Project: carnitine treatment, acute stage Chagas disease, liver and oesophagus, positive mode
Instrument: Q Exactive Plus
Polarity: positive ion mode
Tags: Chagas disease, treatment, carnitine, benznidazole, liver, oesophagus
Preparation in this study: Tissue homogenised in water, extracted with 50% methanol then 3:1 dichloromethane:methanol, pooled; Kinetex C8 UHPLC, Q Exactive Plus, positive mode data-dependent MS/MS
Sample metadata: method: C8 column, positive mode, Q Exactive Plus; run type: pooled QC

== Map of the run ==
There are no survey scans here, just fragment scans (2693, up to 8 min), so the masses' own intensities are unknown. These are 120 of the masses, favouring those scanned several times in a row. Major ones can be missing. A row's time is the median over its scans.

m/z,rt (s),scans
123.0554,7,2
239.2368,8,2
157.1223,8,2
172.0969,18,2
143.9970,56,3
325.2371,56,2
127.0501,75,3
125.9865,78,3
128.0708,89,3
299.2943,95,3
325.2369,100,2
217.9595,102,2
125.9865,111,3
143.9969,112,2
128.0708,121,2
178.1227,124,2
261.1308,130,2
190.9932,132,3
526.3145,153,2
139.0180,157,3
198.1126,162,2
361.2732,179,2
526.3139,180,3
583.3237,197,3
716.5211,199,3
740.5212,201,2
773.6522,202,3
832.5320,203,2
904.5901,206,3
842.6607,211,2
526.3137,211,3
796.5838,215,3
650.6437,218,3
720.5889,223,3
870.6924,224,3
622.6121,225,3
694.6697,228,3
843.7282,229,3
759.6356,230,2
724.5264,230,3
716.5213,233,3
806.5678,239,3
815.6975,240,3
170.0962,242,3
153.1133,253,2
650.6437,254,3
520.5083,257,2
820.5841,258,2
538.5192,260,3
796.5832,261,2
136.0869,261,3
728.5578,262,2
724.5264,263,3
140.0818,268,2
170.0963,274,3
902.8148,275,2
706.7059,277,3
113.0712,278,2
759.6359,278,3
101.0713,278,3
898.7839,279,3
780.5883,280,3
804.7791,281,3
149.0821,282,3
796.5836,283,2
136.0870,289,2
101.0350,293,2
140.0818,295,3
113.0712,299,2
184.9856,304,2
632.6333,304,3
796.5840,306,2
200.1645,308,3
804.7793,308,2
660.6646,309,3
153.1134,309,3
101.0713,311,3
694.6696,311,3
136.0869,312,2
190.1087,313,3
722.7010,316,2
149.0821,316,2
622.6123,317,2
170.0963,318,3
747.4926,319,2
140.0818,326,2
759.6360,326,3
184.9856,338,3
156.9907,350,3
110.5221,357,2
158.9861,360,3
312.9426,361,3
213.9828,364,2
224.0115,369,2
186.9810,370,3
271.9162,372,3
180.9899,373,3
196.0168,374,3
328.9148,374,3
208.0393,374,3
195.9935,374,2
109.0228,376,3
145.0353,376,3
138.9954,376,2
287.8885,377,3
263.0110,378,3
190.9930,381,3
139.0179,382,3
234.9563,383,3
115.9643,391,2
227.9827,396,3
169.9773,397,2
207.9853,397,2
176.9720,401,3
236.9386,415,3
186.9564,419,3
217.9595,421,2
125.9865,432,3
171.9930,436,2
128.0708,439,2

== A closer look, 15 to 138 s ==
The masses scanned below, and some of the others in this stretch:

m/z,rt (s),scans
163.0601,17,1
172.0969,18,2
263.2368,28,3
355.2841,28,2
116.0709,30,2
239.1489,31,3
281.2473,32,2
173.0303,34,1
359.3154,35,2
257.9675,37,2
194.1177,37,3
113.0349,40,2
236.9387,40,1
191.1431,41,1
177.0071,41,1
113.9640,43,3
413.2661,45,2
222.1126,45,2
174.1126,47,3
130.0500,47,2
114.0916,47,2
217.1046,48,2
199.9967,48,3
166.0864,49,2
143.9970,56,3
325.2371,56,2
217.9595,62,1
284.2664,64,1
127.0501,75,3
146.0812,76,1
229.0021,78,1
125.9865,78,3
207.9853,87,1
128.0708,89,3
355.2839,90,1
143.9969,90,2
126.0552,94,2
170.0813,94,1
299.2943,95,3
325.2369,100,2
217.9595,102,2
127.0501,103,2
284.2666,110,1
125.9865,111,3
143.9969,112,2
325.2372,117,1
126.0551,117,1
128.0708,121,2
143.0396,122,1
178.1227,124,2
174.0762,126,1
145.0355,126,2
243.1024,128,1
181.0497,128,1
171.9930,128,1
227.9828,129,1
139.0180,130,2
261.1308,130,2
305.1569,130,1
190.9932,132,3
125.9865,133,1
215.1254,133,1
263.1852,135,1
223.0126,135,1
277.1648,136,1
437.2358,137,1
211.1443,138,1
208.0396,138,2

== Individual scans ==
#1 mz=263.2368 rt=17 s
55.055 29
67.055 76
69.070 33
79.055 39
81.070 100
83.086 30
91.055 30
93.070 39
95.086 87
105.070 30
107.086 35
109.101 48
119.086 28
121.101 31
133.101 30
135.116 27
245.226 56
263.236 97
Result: Precursor ion composition C18H31O+; no structure assigned.
Peak formulas, by exact mass:
263.236: precursor
245.226: C18H29+ (H2O lost)
135.116: C10H15+
133.101: C10H13+
121.101: C9H13+
119.086: C9H11+
109.101: C8H13+
107.086: C8H11+
105.070: C8H9+
95.086: C7H11+
93.070: C7H9+
91.055: C7H7+
83.086: C6H11+
81.070: C6H9+
79.055: C6H7+
69.070: C5H9+
67.055: C5H7+
55.055: C4H7+

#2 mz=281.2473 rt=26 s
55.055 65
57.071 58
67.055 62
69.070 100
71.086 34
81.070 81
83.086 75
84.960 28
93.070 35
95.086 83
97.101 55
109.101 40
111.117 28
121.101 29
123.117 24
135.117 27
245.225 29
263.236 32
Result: Ion formula C18H33O2+; adduct and structure open. (p = 1.00). Class: Fatty Acyls.
Peak formulas, by exact mass:
135.117: C10H15+
123.117: C9H15+
121.101: C9H13+
111.117: C8H15+
109.101: C8H13+
97.101: C7H13+
95.086: C7H11+
93.070: C7H9+
83.086: C6H11+
81.070: C6H9+
71.086: C5H11+
69.070: C5H9+
67.055: C5H7+
57.071: C4H9+
55.055: C4H7+

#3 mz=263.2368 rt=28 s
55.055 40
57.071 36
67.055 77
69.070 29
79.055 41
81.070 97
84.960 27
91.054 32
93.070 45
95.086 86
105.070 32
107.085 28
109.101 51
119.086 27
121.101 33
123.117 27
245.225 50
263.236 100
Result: Ion formula C18H31O+; adduct and structure open. (p = 1.00). Class: Fatty Acyls.
Peak formulas, by exact mass:
263.236: precursor
123.117: C9H15+
121.101: C9H13+
119.086: C9H11+
109.101: C8H13+
107.085: C8H11+
105.070: C8H9+
95.086: C7H11+
93.070: C7H9+
91.054: C7H7+
81.070: C6H9+
79.055: C6H7+
69.070: C5H9+
67.055: C5H7+
57.071: C4H9+
55.055: C4H7+

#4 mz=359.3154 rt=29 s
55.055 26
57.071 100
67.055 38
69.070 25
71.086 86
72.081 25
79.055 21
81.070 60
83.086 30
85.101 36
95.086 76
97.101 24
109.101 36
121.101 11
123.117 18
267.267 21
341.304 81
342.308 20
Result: C21H43O4+; most likely C21H42O4 as [M+H]+. No structure assigned. (p = 0.97). Class: Glycerolipids.
Peak formulas, by exact mass:
123.117: C9H15+
121.101: C9H13+
109.101: C8H13+
97.101: C7H13+
95.086: C7H11+
85.101: C6H13+
83.086: C6H11+
81.070: C6H9+
79.055: C6H7+
71.086: C5H11+
69.070: C5H9+
67.055: C5H7+
57.071: C4H9+
55.055: C4H7+

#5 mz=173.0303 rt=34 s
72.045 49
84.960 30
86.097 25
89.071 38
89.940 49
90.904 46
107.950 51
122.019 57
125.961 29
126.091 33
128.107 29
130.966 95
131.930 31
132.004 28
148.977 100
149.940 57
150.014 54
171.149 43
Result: Likely inorganic or metal-containing ion. This scan alone may not settle the call. (p = 0.78)

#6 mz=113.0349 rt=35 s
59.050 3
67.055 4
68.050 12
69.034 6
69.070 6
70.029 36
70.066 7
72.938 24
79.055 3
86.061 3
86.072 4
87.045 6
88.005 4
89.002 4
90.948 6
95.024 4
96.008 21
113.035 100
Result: [M+H]+ of C4H4N2O2; best candidate, uncertain: Uracil, O=c1cc[nH]c(=O)[nH]1.

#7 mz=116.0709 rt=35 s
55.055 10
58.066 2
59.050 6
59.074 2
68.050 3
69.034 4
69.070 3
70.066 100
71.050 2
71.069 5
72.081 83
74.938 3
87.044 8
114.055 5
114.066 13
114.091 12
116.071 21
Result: [M+H]+ of C5H9NO2; best candidate, uncertain: Proline, O=C(O)C1CCCN1. (p = 0.68). Class: Carboxylic acids and derivatives.
Peak formulas, by exact mass:
116.071: precursor
87.044: C4H7O2+ (CH3N lost)
72.081: C4H10N+ (CO2 lost)
70.066: C4H8N+ (CH2O2 lost)
59.050: C3H7O+ (C2H3NO lost)
55.055: C4H7+ (CH3NO2 lost)
Structure candidates for C5H9NO2 [M+H]+, most likely first:
Proline, O=C(O)C1CCCN1, p=68%
2-imino-3-methylbutanoic acid, CC(C)C(=N)C(=O)O, p=4%
2-(prop-1-enylamino)acetic acid, CC=CNCC(=O)O, p=3%
something else, p=25%

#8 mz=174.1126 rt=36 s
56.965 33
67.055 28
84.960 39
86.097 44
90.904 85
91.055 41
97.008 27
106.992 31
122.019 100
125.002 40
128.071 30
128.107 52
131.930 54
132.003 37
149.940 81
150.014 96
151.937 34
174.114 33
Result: Ion formula C8H16NO3+; adduct and structure open. This scan alone may not settle the call. Much of the strong signal is not assigned to this ion.

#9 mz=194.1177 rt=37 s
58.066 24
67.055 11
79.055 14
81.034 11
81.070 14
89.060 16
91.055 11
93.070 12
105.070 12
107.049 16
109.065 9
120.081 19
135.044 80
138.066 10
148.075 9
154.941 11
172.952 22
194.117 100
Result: Ion formula C11H16NO2+; adduct and structure open. This scan alone may not settle the call. (p = 0.95).
Peak formulas, by exact mass:
194.117: precursor
148.075: C9H10NO+ (C2H6O lost)
135.044: C8H7O2+ (C3H9N lost)
120.081: C8H10N+ (C3H6O2 lost)
109.065: C7H9O+ (C4H7NO lost)
107.049: C7H7O+ (C4H9NO lost)
105.070: C8H9+ (C3H7NO2 lost)
93.070: C7H9+
91.055: C7H7+
81.070: C6H9+
81.034: C5H5O+
79.055: C6H7+
67.055: C5H7+
58.066: C3H8N+

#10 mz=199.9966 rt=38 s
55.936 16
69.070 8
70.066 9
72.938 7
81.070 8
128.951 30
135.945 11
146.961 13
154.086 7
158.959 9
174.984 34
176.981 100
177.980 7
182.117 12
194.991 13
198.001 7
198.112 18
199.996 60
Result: Probably not a sample metabolite as such: iron adduct ion, FeC2H9N4O2Na+. (p = 0.93)

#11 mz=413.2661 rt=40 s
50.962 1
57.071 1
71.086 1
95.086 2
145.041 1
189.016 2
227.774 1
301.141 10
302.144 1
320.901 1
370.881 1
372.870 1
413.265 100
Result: C24H38NaO4+; most likely C24H38O4 as [M+Na]+. No structure assigned. (p = 0.88). Class: Benzene and substituted derivatives.
Peak formulas, by exact mass:
413.265: precursor
301.141: C16H22NaO4+
189.016: C8H6NaO4+
95.086: C7H11+
71.086: C5H11+
57.071: C4H9+

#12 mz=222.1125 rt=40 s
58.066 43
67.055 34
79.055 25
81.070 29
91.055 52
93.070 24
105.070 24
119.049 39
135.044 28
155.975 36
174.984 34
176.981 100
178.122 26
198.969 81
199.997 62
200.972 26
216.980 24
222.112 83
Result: C12H16NO3+; most likely C12H15NO3 as [M+H]+. No structure assigned. This scan alone may not settle the call. (p = 0.70).
Peak formulas, by exact mass:
222.112: precursor
178.122: C11H16NO+ (CO2 lost)
135.044: C8H7O2+ (C4H9NO lost)
119.049: C8H7O+
105.070: C8H9+
93.070: C7H9+
91.055: C7H7+
81.070: C6H9+
79.055: C6H7+
67.055: C5H7+
58.066: C3H8N+

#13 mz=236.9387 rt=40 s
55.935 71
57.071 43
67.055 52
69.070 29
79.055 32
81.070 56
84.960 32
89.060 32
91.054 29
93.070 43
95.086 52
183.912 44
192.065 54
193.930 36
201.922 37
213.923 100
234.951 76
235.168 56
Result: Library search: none. Formula: undetermined.

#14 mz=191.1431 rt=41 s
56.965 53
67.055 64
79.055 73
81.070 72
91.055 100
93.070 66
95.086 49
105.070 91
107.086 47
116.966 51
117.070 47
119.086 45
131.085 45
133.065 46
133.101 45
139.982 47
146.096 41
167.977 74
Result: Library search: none. Formula: undetermined. Low-mass fragments fit 133.101 C10H13+, 131.085 C10H11+, 119.086 C9H11+, 117.070 C9H9+, 107.086 C8H11+, 105.070 C8H9+, 95.086 C7H11+, 93.070 C7H9+, 91.055 C7H7+, 81.070 C6H9+, 79.055 C6H7+, 67.055 C5H7+. Possible markers: 91.055 (benzyl or tropylium).

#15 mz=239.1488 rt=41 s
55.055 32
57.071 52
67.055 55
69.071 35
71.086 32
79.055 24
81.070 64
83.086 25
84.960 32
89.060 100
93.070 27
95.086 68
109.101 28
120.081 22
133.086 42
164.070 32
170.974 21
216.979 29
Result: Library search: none. Formula: undetermined. Low-mass fragments fit 133.086 C6H13O3+, 120.081 C8H10N+, 89.060 C4H9O2+, 79.055 C6H7+, 71.086 C5H11+, 69.071 C5H9+, 67.055 C5H7+, 55.055 C4H7+. Possible markers: 133.086 (polyethylene glycol unit), 120.081 (phenylalanine immonium), 89.060 (polyethylene glycol unit).

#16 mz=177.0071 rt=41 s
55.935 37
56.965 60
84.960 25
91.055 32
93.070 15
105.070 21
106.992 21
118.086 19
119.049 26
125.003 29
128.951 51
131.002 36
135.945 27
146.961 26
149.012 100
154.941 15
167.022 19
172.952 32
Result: Probably not a sample metabolite as such: iron adduct ion, FeC2H9N4O2+. (p = 0.94)

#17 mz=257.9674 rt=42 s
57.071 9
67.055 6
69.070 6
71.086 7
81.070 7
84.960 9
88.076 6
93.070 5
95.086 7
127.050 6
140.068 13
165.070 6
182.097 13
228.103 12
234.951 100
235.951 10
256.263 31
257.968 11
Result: Likely inorganic or metal-containing ion. This scan alone may not settle the call. (p = 0.78)

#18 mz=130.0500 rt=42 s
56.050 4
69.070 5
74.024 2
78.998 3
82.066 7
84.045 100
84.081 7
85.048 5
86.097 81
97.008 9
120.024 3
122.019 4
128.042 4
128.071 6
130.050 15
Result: Likely Pyroglutamic acid, O=C1CCC(C(=O)O)N1 or a close isomer (C5H7NO3, [M+H]+). (p = 0.78). Class: Carboxylic acids and derivatives.
Peak formulas, by exact mass:
130.050: precursor
84.045: C4H6NO+ (CH2O2 lost)
Structure candidates for C5H7NO3 [M+H]+, most likely first:
Pyroglutamic acid, O=C1CCC(C(=O)O)N1, p=39%
4-hydroxy-2,3-dihydro-1H-pyrrole-2-carboxylic acid, O=C(O)C1CC(O)=CN1, p=3%
something else, p=58%

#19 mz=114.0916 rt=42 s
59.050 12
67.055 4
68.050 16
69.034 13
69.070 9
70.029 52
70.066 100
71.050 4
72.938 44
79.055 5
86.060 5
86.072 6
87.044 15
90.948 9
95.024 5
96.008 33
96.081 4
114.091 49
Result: C6H12NO+; most likely C6H11NO as [M+H]+. No structure assigned. (p = 0.87).
Peak formulas, by exact mass:
114.091: precursor
86.060: C4H8NO+ (C2H4 lost)
79.055: C6H7+ (H2O + NH3 lost)
70.066: C4H8N+ (C2H4O lost)
70.029: C3H4NO+ (C3H8 lost)
69.070: C5H9+ (CH3NO lost)
69.034: C4H5O+ (C2H7N lost)
68.050: C4H6N+ (C2H6O lost)
59.050: C3H7O+ (C3H5N lost)
Structure candidates, most likely first:
Aminocaproic acid, NCCCCCC(=O)O as [M+H-H2O]+, p=7%
2,4,5-trimethyl-2,5-dihydro-1,3-oxazole, CC1=NC(C)OC1C as [M+H]+, p=4%
2-[[(1E)-buta-1,3-dienyl]amino]ethanol, C=CC=CNCCO as [M+H]+, p=3%
something else, p=86%

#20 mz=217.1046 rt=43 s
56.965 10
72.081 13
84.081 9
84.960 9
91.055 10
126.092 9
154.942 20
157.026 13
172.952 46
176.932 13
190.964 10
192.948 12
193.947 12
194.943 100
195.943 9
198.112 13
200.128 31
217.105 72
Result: Likely inorganic or metal-containing ion. This scan alone may not settle the call. (p = 0.78)

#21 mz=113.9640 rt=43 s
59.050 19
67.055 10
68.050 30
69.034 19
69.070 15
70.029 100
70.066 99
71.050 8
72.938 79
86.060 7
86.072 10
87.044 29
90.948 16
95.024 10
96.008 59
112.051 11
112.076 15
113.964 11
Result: Probably not a sample metabolite as such: iron adduct ion, FeC2H4NO+. This scan alone may not settle the call. (p = 0.94)

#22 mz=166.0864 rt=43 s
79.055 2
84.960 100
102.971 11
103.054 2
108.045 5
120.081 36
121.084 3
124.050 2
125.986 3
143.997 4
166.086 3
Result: C9H12NO2+; most likely C9H11NO2 as [M+H]+. No structure assigned. Much of the strong signal is not assigned to this ion.

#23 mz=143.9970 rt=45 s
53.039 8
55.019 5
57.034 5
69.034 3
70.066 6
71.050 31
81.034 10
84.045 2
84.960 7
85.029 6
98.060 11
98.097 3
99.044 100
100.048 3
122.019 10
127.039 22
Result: Likely inorganic or metal-containing ion. This scan alone may not settle the call. (p = 0.78)

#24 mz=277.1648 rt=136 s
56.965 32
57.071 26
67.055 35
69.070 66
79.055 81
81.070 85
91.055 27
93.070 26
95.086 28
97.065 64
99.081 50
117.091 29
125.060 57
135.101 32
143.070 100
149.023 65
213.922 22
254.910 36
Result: C13H25O6+; most likely C13H24O6 as [M+H]+. No structure assigned. (p = 0.94).
Peak formulas, by exact mass:
143.070: C7H11O3+
135.101: C6H15O3+
125.060: C7H9O2+
117.091: C6H13O2+
99.081: C6H11O+
97.065: C6H9O+
95.086: C7H11+
93.070: C7H9+
91.055: C7H7+
81.070: C6H9+
79.055: C6H7+
69.070: C5H9+
67.055: C5H7+
57.071: C4H9+

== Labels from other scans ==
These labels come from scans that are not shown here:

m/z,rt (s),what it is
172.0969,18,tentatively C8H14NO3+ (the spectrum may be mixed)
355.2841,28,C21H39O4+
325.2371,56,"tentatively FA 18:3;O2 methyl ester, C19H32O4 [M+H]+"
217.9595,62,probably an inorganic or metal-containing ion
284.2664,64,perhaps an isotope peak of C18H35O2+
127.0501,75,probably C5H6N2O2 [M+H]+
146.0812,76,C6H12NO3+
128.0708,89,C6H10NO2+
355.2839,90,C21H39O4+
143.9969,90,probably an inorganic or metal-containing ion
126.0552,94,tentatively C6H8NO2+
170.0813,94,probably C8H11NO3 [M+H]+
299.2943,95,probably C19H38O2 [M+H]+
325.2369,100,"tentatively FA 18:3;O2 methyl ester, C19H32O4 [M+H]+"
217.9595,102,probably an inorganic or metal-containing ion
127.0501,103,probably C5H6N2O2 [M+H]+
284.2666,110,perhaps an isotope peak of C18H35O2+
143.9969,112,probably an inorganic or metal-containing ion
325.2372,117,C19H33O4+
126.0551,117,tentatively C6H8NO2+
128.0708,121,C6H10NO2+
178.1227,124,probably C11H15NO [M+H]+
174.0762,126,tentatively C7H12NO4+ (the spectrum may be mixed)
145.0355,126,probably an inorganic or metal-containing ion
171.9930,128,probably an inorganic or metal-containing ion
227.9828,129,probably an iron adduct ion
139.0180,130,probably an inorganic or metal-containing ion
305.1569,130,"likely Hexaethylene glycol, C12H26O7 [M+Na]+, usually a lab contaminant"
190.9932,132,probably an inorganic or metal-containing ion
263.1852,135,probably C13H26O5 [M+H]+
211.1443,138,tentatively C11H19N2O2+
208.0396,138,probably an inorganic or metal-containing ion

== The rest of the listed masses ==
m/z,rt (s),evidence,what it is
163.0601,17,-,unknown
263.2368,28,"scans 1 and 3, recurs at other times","C18H31O+ (perhaps background, or a peak's tail)"
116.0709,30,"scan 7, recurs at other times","tentatively Proline, C5H9NO2 [M+H]+ (perhaps background, or a peak's tail)"
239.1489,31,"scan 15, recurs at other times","unknown (perhaps background, or a peak's tail)"
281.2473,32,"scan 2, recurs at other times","C18H33O2+ (perhaps background, or a peak's tail)"
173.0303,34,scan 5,probably an inorganic or metal-containing ion
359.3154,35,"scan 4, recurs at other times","probably C21H42O4 [M+H]+ (perhaps background, or a peak's tail)"
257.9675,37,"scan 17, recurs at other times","probably an inorganic or metal-containing ion (perhaps background, or a peak's tail)"
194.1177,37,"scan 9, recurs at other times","probably C11H16NO2+ (perhaps background, or a peak's tail)"
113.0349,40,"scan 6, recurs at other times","tentatively Uracil, C4H4N2O2 [M+H]+ (perhaps background, or a peak's tail)"
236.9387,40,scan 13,unknown
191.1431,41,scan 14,unknown
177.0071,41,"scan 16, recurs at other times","probably an iron adduct ion (perhaps background, or a peak's tail)"
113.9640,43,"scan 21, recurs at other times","probably an iron adduct ion (perhaps background, or a peak's tail)"
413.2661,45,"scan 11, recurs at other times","probably C24H38O4 [M+Na]+ (perhaps background, or a peak's tail)"
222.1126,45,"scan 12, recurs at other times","probably C12H15NO3 [M+H]+ (perhaps background, or a peak's tail)"
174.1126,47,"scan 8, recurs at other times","probably C8H16NO3+ (the spectrum may be mixed) (perhaps background, or a peak's tail)"
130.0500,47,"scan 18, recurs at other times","likely Pyroglutamic acid or an isomer, C5H7NO3 [M+H]+ (perhaps background, or a peak's tail)"
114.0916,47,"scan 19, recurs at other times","probably C6H11NO [M+H]+ (perhaps background, or a peak's tail)"
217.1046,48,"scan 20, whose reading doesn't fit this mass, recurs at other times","unknown (perhaps background, or a peak's tail)"
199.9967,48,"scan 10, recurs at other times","probably an iron adduct ion (perhaps background, or a peak's tail)"
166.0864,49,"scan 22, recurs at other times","probably C9H11NO2 [M+H]+ (the spectrum may be mixed) (perhaps background, or a peak's tail)"
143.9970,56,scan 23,probably an inorganic or metal-containing ion
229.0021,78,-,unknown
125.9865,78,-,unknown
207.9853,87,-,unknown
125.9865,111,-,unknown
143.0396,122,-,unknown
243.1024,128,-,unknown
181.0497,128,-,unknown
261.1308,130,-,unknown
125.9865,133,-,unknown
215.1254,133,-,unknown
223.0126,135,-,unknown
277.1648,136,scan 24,probably C13H24O6 [M+H]+
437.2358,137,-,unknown